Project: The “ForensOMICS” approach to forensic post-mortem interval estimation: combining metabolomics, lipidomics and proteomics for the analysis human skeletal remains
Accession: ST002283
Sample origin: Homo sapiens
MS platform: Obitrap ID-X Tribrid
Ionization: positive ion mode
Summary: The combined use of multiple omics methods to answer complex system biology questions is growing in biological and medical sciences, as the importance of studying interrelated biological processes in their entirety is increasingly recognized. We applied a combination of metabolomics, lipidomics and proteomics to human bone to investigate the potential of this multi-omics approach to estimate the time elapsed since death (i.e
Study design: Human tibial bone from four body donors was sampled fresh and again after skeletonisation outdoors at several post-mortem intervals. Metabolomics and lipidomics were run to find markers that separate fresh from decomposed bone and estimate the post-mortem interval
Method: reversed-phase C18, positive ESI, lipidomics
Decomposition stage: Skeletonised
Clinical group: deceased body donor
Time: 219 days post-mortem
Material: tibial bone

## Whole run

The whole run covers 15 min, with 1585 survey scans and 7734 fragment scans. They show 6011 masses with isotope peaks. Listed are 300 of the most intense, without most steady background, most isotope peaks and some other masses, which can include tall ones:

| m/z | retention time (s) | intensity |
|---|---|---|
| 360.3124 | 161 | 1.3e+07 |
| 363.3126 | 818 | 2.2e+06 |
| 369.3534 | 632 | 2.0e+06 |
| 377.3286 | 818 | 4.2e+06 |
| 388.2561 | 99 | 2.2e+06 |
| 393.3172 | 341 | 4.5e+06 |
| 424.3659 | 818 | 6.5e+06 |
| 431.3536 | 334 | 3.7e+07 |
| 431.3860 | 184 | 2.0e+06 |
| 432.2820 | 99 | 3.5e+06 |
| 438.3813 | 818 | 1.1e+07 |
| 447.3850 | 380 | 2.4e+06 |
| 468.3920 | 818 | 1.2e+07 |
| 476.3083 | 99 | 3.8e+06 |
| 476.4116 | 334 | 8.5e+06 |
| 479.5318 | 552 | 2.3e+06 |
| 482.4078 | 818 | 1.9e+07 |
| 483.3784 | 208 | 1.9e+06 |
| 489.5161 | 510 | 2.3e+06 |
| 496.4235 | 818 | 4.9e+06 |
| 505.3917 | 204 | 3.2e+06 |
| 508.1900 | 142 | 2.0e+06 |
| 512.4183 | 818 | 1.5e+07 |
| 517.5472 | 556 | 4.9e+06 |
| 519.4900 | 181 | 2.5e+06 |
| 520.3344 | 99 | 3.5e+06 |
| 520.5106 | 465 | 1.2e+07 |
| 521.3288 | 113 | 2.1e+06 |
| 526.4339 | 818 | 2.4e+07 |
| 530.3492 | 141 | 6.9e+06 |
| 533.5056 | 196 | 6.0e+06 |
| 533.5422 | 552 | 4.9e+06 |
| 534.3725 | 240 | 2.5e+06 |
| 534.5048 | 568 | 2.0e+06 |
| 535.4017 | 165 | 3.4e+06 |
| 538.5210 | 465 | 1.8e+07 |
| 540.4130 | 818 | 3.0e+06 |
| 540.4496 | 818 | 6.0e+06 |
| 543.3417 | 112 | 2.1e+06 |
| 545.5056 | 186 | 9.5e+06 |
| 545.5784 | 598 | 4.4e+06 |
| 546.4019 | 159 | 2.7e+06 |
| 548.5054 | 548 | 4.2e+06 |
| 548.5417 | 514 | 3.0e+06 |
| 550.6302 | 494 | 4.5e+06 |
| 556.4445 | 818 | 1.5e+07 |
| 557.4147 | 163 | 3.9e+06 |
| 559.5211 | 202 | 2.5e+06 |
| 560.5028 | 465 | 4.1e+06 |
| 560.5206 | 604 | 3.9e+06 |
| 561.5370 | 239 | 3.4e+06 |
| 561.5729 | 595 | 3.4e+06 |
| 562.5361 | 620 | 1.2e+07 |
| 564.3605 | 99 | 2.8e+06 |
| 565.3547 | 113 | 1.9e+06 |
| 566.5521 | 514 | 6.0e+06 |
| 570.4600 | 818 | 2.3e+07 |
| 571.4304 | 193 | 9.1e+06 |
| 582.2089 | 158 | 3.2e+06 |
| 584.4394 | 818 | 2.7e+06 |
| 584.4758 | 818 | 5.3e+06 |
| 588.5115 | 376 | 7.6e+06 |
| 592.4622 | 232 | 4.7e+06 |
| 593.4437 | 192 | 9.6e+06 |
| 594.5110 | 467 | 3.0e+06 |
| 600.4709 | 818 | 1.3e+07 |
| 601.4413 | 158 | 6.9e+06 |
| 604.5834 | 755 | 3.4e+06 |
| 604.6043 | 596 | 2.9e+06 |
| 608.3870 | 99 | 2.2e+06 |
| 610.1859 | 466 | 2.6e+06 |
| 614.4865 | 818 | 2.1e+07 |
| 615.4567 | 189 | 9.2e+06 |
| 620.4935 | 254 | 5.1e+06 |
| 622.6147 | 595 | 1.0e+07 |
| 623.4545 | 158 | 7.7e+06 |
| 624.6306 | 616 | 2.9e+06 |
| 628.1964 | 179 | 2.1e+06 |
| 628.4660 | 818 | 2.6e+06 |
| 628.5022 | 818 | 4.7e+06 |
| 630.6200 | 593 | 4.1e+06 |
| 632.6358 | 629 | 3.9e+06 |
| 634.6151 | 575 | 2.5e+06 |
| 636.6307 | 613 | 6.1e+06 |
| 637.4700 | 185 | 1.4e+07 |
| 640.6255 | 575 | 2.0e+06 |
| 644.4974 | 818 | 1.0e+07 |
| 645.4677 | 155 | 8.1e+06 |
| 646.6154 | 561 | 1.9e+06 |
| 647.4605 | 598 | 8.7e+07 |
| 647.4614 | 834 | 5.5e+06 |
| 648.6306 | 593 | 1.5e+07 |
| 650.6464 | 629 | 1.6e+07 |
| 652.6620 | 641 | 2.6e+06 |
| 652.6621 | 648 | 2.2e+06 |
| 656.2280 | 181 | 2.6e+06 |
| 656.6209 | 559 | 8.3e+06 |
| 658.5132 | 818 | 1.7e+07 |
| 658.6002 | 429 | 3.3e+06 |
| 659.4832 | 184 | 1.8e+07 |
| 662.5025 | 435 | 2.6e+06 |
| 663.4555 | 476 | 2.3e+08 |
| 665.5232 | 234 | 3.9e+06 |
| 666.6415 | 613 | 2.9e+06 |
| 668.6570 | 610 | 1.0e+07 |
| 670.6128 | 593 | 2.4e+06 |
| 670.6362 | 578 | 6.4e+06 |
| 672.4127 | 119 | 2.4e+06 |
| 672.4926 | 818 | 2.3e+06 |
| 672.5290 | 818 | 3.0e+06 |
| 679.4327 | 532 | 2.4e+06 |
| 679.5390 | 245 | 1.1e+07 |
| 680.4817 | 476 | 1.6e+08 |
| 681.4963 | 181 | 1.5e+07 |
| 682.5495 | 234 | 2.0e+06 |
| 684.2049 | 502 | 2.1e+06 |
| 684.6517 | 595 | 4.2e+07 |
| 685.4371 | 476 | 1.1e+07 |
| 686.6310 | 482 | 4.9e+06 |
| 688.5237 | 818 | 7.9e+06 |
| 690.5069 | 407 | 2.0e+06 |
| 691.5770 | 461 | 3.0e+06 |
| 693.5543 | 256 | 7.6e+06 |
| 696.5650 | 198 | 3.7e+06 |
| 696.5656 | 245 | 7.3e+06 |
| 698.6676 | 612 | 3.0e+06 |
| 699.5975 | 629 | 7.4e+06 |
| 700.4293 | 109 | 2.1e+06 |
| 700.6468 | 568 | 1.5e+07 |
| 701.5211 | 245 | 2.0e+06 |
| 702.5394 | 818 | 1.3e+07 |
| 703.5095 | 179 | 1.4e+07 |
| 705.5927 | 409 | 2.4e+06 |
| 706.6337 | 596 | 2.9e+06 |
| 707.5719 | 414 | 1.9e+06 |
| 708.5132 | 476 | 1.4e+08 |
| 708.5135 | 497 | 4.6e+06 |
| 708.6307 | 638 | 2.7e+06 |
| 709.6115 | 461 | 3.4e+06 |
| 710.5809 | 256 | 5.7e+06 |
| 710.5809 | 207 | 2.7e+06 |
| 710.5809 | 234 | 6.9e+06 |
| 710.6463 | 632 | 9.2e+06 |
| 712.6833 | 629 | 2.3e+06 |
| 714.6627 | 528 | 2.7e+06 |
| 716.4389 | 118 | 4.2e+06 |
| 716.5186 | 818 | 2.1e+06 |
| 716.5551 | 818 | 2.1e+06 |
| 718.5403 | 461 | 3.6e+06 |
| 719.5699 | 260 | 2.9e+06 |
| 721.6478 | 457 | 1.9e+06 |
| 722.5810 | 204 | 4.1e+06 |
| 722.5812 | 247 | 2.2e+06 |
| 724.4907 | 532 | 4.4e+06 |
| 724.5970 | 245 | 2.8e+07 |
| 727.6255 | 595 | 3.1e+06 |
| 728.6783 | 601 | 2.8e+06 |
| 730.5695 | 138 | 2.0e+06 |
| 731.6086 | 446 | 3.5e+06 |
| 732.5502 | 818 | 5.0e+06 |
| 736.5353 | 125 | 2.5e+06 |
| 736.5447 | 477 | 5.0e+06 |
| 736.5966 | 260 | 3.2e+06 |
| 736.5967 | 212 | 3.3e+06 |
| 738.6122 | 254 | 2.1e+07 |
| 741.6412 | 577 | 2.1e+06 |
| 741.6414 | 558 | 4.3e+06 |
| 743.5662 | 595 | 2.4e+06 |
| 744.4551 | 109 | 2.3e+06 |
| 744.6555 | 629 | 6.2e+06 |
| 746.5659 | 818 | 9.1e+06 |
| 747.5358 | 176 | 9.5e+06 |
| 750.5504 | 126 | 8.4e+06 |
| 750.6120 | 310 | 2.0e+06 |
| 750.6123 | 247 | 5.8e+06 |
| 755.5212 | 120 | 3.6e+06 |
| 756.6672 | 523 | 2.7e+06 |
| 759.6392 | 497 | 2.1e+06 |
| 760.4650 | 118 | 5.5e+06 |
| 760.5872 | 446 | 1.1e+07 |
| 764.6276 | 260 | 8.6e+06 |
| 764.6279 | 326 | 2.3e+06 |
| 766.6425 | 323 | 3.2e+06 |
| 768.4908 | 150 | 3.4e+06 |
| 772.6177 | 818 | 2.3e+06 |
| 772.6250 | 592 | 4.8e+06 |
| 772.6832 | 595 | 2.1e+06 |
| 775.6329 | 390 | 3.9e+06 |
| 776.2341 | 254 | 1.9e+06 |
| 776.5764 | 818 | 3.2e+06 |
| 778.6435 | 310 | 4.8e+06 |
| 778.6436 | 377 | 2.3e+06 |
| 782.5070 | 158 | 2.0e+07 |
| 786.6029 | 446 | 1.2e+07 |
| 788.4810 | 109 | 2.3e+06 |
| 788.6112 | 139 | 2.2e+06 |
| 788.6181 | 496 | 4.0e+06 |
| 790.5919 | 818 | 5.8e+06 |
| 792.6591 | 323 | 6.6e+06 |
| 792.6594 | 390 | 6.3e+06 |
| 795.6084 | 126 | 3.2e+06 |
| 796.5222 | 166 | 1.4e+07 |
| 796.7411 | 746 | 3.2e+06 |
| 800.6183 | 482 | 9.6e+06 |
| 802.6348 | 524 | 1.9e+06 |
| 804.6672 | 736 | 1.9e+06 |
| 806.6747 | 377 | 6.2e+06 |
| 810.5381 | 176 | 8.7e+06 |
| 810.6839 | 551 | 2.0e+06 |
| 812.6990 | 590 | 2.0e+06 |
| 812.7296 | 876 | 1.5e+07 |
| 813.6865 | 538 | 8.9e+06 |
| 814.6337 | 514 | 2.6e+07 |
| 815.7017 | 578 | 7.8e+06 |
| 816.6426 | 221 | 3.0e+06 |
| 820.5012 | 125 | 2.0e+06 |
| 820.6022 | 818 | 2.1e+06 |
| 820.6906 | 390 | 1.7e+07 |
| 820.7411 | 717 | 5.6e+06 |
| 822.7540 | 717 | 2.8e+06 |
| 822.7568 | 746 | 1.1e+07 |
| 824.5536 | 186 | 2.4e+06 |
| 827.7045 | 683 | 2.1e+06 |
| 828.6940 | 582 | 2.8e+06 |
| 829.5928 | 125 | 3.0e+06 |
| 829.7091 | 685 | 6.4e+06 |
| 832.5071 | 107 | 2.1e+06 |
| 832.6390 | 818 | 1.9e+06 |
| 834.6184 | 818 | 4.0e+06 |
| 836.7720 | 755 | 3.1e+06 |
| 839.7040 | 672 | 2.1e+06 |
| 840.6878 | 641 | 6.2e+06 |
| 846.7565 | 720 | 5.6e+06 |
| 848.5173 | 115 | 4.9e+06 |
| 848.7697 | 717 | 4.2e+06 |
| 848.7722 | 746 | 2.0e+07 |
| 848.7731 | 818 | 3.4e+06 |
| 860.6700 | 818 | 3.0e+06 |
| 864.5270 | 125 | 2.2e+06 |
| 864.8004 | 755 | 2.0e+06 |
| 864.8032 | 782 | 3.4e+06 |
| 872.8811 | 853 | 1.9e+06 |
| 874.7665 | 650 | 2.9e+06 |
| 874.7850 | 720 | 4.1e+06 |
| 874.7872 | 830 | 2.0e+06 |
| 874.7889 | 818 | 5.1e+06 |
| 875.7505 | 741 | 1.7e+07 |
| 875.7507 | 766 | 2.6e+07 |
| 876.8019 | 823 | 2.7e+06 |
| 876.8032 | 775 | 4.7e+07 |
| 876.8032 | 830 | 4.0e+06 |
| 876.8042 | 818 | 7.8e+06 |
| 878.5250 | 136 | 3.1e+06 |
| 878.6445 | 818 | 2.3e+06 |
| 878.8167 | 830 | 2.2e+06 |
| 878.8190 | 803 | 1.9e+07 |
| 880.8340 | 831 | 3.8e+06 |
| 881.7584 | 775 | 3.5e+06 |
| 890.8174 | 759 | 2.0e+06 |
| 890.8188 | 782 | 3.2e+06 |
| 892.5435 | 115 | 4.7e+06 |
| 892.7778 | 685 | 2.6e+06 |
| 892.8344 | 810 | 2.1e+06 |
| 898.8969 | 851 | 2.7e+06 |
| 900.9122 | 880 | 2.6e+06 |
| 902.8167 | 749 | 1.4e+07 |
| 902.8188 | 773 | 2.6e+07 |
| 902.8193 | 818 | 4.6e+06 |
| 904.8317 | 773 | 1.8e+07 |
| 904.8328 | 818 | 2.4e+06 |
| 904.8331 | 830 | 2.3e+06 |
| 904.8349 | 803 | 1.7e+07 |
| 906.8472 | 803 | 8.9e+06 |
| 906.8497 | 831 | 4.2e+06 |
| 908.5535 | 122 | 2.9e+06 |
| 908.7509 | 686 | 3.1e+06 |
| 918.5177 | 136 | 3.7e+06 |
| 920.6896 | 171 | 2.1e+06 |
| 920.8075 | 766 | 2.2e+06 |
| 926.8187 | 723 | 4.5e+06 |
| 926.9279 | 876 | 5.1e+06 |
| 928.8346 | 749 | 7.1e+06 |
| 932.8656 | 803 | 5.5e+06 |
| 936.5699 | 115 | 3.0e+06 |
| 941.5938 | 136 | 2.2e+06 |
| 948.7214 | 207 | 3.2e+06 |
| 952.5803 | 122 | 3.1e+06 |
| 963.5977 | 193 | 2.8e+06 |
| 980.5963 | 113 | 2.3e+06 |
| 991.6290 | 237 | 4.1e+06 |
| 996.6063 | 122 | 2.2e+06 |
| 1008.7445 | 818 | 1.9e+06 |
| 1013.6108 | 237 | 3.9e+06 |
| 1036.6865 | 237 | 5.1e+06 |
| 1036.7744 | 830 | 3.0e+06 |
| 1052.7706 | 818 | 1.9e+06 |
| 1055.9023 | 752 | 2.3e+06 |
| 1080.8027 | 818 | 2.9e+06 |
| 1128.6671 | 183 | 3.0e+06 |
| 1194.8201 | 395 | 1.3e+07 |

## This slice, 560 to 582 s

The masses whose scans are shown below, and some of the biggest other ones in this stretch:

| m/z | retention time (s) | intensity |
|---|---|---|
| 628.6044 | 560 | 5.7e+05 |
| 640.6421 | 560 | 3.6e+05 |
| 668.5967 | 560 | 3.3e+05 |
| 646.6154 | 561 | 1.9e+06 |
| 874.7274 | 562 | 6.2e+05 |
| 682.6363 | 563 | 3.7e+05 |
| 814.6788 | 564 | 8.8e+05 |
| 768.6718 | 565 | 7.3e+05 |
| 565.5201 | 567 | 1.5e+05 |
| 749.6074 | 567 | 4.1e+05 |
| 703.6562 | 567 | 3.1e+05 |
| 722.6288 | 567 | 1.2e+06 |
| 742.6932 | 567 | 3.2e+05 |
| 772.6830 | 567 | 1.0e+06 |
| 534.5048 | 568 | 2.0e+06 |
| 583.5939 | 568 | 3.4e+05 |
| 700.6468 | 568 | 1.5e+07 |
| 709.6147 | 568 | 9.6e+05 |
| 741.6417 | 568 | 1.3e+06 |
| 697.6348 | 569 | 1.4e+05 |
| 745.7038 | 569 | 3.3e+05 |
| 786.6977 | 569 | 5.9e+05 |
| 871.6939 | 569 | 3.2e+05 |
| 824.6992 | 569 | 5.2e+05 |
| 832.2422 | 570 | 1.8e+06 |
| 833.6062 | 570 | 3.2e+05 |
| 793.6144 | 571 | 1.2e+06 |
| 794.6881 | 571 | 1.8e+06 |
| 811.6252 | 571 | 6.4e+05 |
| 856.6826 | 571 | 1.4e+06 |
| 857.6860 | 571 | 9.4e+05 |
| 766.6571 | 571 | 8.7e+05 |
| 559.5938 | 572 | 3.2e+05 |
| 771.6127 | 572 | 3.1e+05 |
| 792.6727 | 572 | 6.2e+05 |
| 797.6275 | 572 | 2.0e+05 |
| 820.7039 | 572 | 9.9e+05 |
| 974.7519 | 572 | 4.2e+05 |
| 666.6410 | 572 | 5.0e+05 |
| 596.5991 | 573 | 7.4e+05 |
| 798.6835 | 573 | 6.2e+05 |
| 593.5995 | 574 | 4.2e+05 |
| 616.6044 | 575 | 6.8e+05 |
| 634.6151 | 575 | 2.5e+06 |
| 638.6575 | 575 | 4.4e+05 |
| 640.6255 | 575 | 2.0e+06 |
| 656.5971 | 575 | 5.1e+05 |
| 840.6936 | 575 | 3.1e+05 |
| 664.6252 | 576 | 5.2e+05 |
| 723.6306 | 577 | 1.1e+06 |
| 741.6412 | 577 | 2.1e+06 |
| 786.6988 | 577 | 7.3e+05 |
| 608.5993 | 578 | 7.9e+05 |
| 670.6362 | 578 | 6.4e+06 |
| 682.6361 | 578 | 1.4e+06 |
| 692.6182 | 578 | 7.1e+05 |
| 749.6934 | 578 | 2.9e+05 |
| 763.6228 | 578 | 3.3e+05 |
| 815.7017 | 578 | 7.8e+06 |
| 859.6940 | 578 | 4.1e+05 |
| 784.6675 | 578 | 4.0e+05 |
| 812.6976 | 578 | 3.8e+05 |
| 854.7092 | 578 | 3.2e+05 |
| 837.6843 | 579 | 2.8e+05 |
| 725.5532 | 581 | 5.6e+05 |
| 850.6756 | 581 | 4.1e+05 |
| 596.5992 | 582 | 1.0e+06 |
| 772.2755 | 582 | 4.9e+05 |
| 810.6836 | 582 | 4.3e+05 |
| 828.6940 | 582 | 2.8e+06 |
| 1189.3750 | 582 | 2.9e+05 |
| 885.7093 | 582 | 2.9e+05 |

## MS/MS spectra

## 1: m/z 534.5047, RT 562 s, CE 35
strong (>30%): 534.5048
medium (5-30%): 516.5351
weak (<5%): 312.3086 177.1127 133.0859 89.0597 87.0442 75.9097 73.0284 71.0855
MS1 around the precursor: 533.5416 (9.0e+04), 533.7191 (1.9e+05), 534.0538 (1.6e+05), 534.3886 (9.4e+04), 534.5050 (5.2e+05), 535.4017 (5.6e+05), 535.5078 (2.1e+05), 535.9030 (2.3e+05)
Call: By mass alone: 89.0597 C4H9O2+, 87.0442 C4H7O2+, 73.0284 C3H5O2+, 71.0855 C5H11+. No confident formula. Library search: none.

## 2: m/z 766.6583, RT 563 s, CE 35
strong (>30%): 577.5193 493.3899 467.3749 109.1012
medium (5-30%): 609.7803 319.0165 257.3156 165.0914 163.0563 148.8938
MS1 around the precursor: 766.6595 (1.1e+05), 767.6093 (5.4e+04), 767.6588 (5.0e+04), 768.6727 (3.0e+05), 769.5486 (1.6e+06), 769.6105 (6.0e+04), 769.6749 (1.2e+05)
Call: Ion formula probably C46H88NO7+. This scan alone may not settle the call. Estimated probability 0.70.
Peak formulas, by exact mass:
577.5193 C37H69O4+
493.3899 C30H53O5+
467.3749 C28H51O5+
165.0914 C10H13O2+
109.1012 C8H13+

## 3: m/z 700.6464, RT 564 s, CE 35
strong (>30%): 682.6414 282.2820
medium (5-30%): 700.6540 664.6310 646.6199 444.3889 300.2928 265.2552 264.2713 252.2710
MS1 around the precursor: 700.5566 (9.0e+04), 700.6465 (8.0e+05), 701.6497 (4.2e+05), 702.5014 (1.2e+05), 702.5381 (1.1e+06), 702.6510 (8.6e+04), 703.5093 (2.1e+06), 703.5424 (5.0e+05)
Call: Ion formula probably C42H86NO6+. This ion alone may not settle the call.

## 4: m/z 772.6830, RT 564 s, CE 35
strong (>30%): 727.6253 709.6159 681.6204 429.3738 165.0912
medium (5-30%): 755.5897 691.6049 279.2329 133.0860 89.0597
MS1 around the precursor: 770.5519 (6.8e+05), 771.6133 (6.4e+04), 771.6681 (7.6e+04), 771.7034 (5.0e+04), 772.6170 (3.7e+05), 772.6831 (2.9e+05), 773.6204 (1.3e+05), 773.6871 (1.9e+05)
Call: Likely formula C49H86O5 ([M+NH4]+, ion C49H90NO5+). Estimated probability 0.78. The spectrum may be mixed.
Peak formulas, by exact mass:
727.6253 C47H83O5+
709.6159 C47H81O4+
691.6049 C47H79O3+
681.6204 C46H81O3+
429.3738 C29H49O2+
279.2329 C18H31O2+
165.0912 C10H13O2+

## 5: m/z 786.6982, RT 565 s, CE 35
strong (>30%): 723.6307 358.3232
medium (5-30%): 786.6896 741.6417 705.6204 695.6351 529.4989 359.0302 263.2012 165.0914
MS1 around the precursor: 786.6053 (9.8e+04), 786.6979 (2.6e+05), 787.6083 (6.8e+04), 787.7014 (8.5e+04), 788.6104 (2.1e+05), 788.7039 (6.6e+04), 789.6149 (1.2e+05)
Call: Ion formula C50H92NO5+; adduct and structure open. This scan alone may not settle the call. Estimated probability 0.92.
Peak formulas, by exact mass:
786.6896 C50H92NO5+ (precursor)
741.6417 C48H85O5+
723.6307 C48H83O4+
705.6204 C48H81O3+
695.6351 C47H83O3+
529.4989 C36H65O2+
358.3232 C25H42O+•
263.2012 C17H27O2+
165.0914 C10H13O2+

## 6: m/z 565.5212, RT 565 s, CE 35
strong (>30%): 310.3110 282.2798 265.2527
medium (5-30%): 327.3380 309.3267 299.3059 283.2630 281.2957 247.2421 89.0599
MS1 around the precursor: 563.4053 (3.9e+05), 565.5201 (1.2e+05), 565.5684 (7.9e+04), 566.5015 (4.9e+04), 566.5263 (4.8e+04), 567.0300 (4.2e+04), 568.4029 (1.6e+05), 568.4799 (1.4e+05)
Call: Ion formula probably C36H69O4+. This scan alone may not settle the call. Much of the strong signal is not assigned to this ion.

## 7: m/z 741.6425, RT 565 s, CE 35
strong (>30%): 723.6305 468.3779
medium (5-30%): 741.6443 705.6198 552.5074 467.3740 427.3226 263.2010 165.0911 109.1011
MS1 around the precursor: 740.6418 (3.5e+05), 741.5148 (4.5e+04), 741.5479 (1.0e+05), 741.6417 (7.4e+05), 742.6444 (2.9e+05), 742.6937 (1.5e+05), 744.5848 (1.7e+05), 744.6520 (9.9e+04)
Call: Ion formula probably C44H86NO7+. The selected precursor is its M+1 isotope peak.

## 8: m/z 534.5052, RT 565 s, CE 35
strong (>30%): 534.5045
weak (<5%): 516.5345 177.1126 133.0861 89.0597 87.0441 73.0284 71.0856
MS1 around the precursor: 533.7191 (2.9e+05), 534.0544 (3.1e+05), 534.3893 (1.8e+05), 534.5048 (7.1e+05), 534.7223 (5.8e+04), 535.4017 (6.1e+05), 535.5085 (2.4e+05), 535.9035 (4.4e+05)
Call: By mass alone: 89.0597 C4H9O2+, 87.0441 C4H7O2+, 73.0284 C3H5O2+, 71.0856 C5H11+. No confident formula. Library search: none.

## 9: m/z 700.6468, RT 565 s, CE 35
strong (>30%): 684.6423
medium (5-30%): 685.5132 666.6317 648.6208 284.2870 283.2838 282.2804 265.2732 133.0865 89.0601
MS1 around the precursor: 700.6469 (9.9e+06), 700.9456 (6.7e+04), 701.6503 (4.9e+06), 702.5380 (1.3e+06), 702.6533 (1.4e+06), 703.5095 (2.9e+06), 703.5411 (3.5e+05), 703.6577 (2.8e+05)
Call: Ion formula probably C42H86NO6+. This scan alone may not settle the call. Much of the strong signal is not assigned to this ion.

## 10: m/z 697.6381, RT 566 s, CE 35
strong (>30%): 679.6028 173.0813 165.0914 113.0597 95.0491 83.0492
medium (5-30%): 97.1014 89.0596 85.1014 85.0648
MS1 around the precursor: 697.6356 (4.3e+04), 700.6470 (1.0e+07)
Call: By mass alone: 173.0813 C8H13O4+, 165.0914 C10H13O2+, 113.0597 C6H9O2+, 97.1014 C7H13+, 95.0491 C6H7O+, 89.0596 C4H9O2+, 85.1014 C6H13+, 85.0648 C5H9O+, 83.0492 C5H7O+. Candidate ion formulas, none certain: C43H85O6+, score 0.14. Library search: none.

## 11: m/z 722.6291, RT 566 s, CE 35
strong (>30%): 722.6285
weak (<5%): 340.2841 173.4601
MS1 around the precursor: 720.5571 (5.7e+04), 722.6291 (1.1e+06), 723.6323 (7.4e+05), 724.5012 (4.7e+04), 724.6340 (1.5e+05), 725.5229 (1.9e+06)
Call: Ion formula C42H85NNaO6+; adduct and structure open. This ion alone may not settle the call.

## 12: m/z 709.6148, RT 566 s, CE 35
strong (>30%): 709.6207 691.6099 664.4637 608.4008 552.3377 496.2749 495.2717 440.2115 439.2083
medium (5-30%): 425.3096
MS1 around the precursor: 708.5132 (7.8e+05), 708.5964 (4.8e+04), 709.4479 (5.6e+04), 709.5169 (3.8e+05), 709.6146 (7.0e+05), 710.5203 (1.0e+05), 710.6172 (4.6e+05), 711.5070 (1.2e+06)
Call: No confident formula. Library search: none.

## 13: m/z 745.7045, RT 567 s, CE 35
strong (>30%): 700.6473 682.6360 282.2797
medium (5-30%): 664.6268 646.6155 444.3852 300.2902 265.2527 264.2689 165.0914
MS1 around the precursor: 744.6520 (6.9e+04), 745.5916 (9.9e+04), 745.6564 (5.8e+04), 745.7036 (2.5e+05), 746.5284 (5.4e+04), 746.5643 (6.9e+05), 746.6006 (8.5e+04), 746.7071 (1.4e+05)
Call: Neutral losses: C2H7N to 700.6473. Candidate ion formulas, none certain: C44H93N2O6+, score 0.78. Under C44H93N2O6+: assigned product ions: 700.6473 C42H86NO6+, 682.6360 C42H84NO5+, 664.6268 C42H82NO4+, 646.6155 C42H80NO3+, 300.2902 C18H38NO2+, 282.2797 C18H36NO+, 265.2527 C18H33O+, 264.2689 C18H34N+, 165.0914 C10H13O2+. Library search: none.

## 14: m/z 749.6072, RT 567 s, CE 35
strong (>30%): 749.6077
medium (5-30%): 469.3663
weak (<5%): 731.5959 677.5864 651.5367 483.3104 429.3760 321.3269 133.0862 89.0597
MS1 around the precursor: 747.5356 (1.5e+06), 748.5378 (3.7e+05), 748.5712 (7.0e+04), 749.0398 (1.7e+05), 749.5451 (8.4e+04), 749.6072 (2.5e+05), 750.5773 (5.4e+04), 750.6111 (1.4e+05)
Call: Neutral losses: H2O to 731.5959. By mass alone: 89.0597 C4H9O2+. No confident formula. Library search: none. The spectrum may be mixed.

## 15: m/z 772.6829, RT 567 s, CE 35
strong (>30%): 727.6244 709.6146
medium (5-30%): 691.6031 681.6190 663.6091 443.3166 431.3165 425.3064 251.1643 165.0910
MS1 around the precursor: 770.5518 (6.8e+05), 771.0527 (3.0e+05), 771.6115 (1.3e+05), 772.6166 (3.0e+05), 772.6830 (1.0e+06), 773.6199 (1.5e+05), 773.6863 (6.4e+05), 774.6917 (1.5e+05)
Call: Likely formula C49H86O5 ([M+NH4]+, ion C49H90NO5+). Estimated probability 0.78.
Peak formulas, by exact mass:
727.6244 C47H83O5+
709.6146 C47H81O4+
691.6031 C47H79O3+
681.6190 C46H81O3+
663.6091 C46H79O2+
431.3165 C27H43O4+
251.1643 C15H23O3+
165.0910 C10H13O2+

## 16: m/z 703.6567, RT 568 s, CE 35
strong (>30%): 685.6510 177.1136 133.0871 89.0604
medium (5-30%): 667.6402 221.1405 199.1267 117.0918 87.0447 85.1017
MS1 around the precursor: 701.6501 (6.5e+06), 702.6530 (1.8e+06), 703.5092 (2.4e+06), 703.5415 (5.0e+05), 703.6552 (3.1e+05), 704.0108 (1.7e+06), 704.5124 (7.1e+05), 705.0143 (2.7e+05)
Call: By mass alone: 87.0447 C4H7O2+, 85.1017 C6H13+. No confident formula. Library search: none. The spectrum may be mixed.

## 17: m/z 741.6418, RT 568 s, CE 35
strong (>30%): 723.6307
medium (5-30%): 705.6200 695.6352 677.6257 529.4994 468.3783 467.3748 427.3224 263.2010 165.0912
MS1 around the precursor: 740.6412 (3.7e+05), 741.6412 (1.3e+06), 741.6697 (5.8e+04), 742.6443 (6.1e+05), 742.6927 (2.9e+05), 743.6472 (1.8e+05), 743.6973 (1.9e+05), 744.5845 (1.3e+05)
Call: The ion is best explained as C48H85O5+.
Peak formulas, by exact mass:
723.6307 C48H83O4+
705.6200 C48H81O3+
695.6352 C47H83O3+
677.6257 C47H81O2+
529.4994 C36H65O2+
467.3748 C28H51O5+
427.3224 C28H43O3+
263.2010 C17H27O2+
165.0912 C10H13O2+

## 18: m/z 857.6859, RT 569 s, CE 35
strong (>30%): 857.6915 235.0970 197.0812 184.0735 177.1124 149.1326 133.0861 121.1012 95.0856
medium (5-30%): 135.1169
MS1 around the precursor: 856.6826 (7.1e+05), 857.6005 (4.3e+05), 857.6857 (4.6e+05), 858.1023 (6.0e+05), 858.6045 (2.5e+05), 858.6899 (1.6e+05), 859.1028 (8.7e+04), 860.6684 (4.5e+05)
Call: By mass alone: 149.1326 C11H17+, 135.1169 C10H15+, 121.1012 C9H13+, 95.0856 C7H11+. No confident formula. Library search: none. The spectrum may be mixed.

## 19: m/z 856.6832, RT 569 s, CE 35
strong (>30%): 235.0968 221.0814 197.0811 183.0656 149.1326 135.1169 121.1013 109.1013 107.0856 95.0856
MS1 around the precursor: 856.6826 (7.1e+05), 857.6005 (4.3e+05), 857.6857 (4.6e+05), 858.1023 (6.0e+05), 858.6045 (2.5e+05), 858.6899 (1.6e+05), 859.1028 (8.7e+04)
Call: By mass alone: 149.1326 C11H17+, 135.1169 C10H15+, 121.1013 C9H13+, 109.1013 C8H13+, 107.0856 C8H11+, 95.0856 C7H11+. No confident formula. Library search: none.

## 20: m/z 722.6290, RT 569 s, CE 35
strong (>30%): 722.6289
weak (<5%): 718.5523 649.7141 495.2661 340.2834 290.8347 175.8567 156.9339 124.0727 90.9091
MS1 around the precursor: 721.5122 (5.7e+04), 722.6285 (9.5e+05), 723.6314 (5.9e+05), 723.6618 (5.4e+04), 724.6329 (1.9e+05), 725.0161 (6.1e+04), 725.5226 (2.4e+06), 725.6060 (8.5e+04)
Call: Ion formula C42H85NNaO6+; adduct and structure open. This ion alone may not settle the call.

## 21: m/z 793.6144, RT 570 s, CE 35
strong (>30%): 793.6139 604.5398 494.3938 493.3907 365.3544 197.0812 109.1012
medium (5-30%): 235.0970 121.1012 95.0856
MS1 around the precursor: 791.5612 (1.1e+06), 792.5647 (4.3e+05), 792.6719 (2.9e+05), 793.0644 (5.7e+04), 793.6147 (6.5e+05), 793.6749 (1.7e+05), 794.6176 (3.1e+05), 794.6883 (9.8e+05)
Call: Ion formula probably C49H86KO5+. This ion alone may not settle the call. Estimated probability 0.73.
Peak formulas, by exact mass:
793.6139 C49H86KO5+ (precursor)
493.3907 C30H53O5+
235.0970 C13H15O4+
197.0812 C10H13O4+
121.1012 C9H13+
109.1012 C8H13+
95.0856 C7H11+

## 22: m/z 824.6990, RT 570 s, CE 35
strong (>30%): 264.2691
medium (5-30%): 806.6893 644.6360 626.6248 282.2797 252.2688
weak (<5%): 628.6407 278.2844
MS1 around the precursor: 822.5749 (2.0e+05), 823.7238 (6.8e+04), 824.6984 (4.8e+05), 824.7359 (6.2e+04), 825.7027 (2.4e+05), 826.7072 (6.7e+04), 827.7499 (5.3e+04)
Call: Lipid: HexCer 18:1;O2/25:1 (C49H93NO8, [M+H]+).
Peak formulas, by exact mass:
806.6893 C49H92NO7+
644.6360 C43H82NO2+
626.6248 C43H80NO+
282.2797 C18H36NO+
264.2691 C18H34N+
252.2688 C17H34N+

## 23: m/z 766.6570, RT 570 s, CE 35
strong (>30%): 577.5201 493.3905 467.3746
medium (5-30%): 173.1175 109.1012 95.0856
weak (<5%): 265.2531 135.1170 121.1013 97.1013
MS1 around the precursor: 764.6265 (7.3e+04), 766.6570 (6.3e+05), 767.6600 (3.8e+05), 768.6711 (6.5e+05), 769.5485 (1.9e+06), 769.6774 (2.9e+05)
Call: Ion formula probably C46H88NO7+.
Peak formulas, by exact mass:
577.5201 C37H69O4+
493.3905 C30H53O5+
467.3746 C28H51O5+
265.2531 C18H33O+
173.1175 C9H17O3+
135.1170 C10H15+
109.1012 C8H13+
95.0856 C7H11+

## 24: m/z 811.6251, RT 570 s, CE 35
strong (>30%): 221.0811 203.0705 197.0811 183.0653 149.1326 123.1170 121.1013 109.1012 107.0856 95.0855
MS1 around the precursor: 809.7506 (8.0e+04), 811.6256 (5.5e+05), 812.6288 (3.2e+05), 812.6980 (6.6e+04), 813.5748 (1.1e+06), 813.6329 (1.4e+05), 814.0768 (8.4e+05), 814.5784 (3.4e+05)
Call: By mass alone: 149.1326 C11H17+, 123.1170 C9H15+, 121.1013 C9H13+, 109.1012 C8H13+, 107.0856 C8H11+, 95.0855 C7H11+. No confident formula. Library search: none.

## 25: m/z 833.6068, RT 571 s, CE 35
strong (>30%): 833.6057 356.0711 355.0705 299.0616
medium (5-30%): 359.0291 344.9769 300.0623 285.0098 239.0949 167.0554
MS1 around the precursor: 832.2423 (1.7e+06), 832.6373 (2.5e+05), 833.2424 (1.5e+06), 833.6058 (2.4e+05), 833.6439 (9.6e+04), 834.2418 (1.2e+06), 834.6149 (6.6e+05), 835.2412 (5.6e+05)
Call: Reads as siloxane background ion. Estimated probability 0.95. The spectrum may be mixed.

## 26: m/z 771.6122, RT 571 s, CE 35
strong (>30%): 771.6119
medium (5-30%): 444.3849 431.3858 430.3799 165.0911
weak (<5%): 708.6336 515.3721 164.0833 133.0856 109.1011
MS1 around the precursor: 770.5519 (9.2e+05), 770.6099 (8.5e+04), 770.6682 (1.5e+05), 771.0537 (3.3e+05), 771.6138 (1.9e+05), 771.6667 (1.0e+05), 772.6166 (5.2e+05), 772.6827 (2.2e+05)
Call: By mass alone: 109.1011 C8H13+. No confident formula. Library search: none. The spectrum may be mixed.

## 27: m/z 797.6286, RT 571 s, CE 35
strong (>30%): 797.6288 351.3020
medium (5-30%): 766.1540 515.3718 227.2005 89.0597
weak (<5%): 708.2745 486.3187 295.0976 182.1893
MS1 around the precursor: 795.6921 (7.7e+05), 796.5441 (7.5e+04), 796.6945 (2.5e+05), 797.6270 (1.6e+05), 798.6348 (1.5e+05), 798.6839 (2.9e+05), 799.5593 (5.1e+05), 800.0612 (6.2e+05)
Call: Ion formula probably C48H86NaO7+.
Peak formulas, by exact mass:
797.6288 C48H86NaO7+ (precursor)
227.2005 C14H27O2+

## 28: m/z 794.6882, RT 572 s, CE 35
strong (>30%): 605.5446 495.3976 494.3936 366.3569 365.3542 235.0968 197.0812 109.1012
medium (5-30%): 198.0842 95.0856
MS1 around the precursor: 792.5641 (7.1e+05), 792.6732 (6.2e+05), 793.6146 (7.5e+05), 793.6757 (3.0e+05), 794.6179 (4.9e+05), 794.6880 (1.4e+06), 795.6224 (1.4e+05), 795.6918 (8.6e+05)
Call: Ion formula probably C48H92NO7+.

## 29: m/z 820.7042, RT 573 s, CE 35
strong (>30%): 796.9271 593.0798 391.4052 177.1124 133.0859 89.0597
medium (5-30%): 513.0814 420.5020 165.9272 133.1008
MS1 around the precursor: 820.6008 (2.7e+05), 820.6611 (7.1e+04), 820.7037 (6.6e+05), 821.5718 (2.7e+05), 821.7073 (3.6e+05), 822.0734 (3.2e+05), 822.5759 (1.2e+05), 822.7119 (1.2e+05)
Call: Ion formula probably C50H94NO7+.

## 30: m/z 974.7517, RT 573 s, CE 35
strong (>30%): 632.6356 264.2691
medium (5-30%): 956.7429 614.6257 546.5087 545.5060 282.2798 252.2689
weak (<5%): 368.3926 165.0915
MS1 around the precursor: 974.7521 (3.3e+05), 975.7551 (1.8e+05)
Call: C54H103NO13, [M+H]+: Hex2Cer 18:1;O2/24:0 or an isomer (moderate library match). Double-bond positions are not determined. Belongs to dihexosylceramide.
Peak formulas, by exact mass:
956.7429 C54H102NO12+
632.6356 C42H82NO2+
282.2798 C18H36NO+
264.2691 C18H34N+
252.2689 C17H34N+

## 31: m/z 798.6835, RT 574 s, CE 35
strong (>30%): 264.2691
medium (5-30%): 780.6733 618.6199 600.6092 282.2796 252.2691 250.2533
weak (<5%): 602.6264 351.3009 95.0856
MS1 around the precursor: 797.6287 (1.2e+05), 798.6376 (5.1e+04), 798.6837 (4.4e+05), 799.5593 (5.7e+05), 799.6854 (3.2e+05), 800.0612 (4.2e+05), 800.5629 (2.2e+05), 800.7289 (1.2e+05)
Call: hexosylceramide; HexCer 18:1;O2/23:0; C47H91NO8; [M+H]+.
Peak formulas, by exact mass:
780.6733 C47H90NO7+
618.6199 C41H80NO2+
600.6092 C41H78NO+
282.2796 C18H36NO+
264.2691 C18H34N+
252.2691 C17H34N+
250.2533 C17H32N+

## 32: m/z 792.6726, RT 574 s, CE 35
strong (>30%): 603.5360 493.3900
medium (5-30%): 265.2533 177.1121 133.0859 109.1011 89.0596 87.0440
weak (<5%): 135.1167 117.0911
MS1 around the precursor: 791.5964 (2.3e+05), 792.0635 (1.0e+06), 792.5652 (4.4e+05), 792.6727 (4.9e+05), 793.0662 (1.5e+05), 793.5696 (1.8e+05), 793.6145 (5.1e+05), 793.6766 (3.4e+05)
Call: Ion formula probably C48H90NO7+. The spectrum may be mixed.
Peak formulas, by exact mass:
603.5360 C39H71O4+
493.3900 C30H53O5+
265.2533 C18H33O+
135.1167 C10H15+
117.0911 C6H13O2+
109.1011 C8H13+
87.0440 C4H7O2+

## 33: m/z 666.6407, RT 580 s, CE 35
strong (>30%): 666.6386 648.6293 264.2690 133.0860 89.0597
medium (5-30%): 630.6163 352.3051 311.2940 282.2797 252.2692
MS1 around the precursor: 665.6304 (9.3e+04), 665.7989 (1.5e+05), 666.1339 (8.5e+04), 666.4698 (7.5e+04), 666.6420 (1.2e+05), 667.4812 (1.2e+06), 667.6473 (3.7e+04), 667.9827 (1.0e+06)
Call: Tentatively the lipid Cer 42:1;O3 (C42H83NO4, [M+H]+). Estimated probability 0.69. The spectrum may be mixed.
Peak formulas, by exact mass:
666.6386 C42H84NO4+ (precursor)
648.6293 C42H82NO3+
311.2940 C20H39O2+
282.2797 C18H36NO+
264.2690 C18H34N+
252.2692 C17H34N+

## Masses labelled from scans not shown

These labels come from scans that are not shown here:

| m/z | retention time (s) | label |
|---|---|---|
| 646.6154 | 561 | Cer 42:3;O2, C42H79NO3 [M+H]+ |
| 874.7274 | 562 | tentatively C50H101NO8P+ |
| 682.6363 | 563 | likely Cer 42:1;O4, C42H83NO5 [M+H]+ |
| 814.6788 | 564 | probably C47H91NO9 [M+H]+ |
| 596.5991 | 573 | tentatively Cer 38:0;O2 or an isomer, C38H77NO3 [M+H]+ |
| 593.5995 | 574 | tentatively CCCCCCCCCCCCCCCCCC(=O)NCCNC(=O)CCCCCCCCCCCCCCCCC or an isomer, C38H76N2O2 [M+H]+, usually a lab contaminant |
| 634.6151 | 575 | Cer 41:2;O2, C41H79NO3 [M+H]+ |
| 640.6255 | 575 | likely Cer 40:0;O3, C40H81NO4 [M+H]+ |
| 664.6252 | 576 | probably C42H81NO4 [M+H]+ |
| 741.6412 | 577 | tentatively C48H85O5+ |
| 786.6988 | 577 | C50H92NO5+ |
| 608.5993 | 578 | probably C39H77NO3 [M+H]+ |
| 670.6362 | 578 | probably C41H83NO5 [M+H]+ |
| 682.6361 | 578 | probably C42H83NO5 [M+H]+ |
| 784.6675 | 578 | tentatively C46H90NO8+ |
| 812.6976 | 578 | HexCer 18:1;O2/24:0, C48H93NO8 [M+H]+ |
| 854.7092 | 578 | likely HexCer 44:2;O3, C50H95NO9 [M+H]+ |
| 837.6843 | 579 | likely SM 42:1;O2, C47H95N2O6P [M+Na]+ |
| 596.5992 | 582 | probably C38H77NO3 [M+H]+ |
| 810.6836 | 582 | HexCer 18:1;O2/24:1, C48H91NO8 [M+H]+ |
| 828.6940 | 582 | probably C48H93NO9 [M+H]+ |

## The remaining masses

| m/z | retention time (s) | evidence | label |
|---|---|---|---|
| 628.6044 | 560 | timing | probably [M+H-H2O]+ of the molecule that gives 646.6154 (Cer 42:3;O2) |
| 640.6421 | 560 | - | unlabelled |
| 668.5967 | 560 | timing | probably [M+Na]+ of the molecule that gives 646.6154 (Cer 42:3;O2) |
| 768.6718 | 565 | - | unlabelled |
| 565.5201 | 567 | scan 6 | tentatively C36H69O4+ (the spectrum may be mixed) |
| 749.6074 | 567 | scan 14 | unlabelled |
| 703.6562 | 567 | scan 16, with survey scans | probably an isotope peak of 700.6468 |
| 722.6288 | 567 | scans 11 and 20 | probably C42H85NNaO6+ |
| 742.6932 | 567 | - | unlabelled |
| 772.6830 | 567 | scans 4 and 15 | probably C49H86O5 [M+NH4]+ (the spectrum may be mixed) |
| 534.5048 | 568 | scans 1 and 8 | unlabelled |
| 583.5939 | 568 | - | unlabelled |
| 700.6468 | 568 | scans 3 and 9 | tentatively C42H86NO6+ |
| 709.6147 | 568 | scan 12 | unlabelled |
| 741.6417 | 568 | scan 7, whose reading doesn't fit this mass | unlabelled |
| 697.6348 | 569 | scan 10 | unlabelled |
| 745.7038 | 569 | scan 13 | unlabelled |
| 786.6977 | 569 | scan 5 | probably C50H92NO5+ |
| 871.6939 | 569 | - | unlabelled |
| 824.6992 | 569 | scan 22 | HexCer 18:1;O2/25:1, C49H93NO8 [M+H]+ |
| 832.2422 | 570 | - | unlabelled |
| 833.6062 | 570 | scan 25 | probably a siloxane background ion |
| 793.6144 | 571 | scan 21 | tentatively C49H86KO5+ |
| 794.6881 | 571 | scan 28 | tentatively C48H92NO7+ |
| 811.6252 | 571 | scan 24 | unlabelled |
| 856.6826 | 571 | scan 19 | unlabelled |
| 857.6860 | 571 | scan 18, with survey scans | probably an isotope peak of 856.6826 |
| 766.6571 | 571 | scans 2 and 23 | tentatively C46H88NO7+ |
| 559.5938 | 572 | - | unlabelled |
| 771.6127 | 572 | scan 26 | unlabelled |
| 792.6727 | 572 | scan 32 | tentatively C48H90NO7+ (the spectrum may be mixed) |
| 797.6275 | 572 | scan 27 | tentatively C48H86NaO7+ |
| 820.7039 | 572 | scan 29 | tentatively C50H94NO7+ |
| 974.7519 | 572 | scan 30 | tentatively Hex2Cer 18:1;O2/24:0 or an isomer, C54H103NO13 [M+H]+ |
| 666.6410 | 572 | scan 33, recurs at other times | tentatively Cer 42:1;O3, C42H83NO4 [M+H]+ (the spectrum may be mixed) (perhaps background, or a peak's tail) |
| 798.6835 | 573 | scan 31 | HexCer 18:1;O2/23:0, C47H91NO8 [M+H]+ |
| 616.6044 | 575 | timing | probably [M+H-H2O]+ of the molecule that gives 634.6151 (Cer 41:2;O2) |
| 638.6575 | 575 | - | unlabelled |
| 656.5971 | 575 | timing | probably [M+Na]+ of the molecule that gives 634.6151 (Cer 41:2;O2) |
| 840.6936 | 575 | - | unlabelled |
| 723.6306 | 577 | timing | probably [M+H-H2O]+ of the molecule that gives 741.6412 (tentatively C48H84O5) |
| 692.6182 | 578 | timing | probably [M+Na]+ of the molecule that gives 670.6362 (C41H83NO5) |
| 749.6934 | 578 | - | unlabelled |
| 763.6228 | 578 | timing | probably [M+Na]+ of the molecule that gives 741.6412 (tentatively C48H84O5) |
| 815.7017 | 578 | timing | probably [M+H]+ of the molecule that gives 837.6843 (likely SM 42:1;O2) |
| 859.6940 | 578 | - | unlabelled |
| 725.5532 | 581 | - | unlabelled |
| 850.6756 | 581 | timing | probably [M+Na]+ of the molecule that gives 828.6940 (C48H93NO9) |
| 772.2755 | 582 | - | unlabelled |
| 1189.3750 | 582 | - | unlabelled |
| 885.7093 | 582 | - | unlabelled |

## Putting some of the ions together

- At 561 s, 3 masses probably come from one molecule, Cer 42:3;O2 (C42H79NO3): 646.6154 [M+H]+, 668.5967 [M+Na]+ and 628.6044 [M+H-H2O]+.
- At 575 s, 3 masses probably come from one molecule, Cer 41:2;O2 (C41H79NO3): 634.6151 [M+H]+, 656.5971 [M+Na]+ and 616.6044 [M+H-H2O]+.
- At 577 s, 3 masses probably come from one molecule, C48H84O5: 741.6412 [M+H]+, 763.6228 [M+Na]+ and 723.6306 [M+H-H2O]+.
- At 578 s, 2 masses probably come from one molecule, C41H83NO5: 670.6362 [M+H]+ and 692.6182 [M+Na]+.
- At 579 s, 2 masses probably come from one molecule, likely SM 42:1;O2 (C47H95N2O6P): 837.6843 [M+Na]+ and 815.7017 [M+H]+.
- At 582 s, 2 masses probably come from one molecule, C48H93NO9: 828.6940 [M+H]+ and 850.6756 [M+Na]+.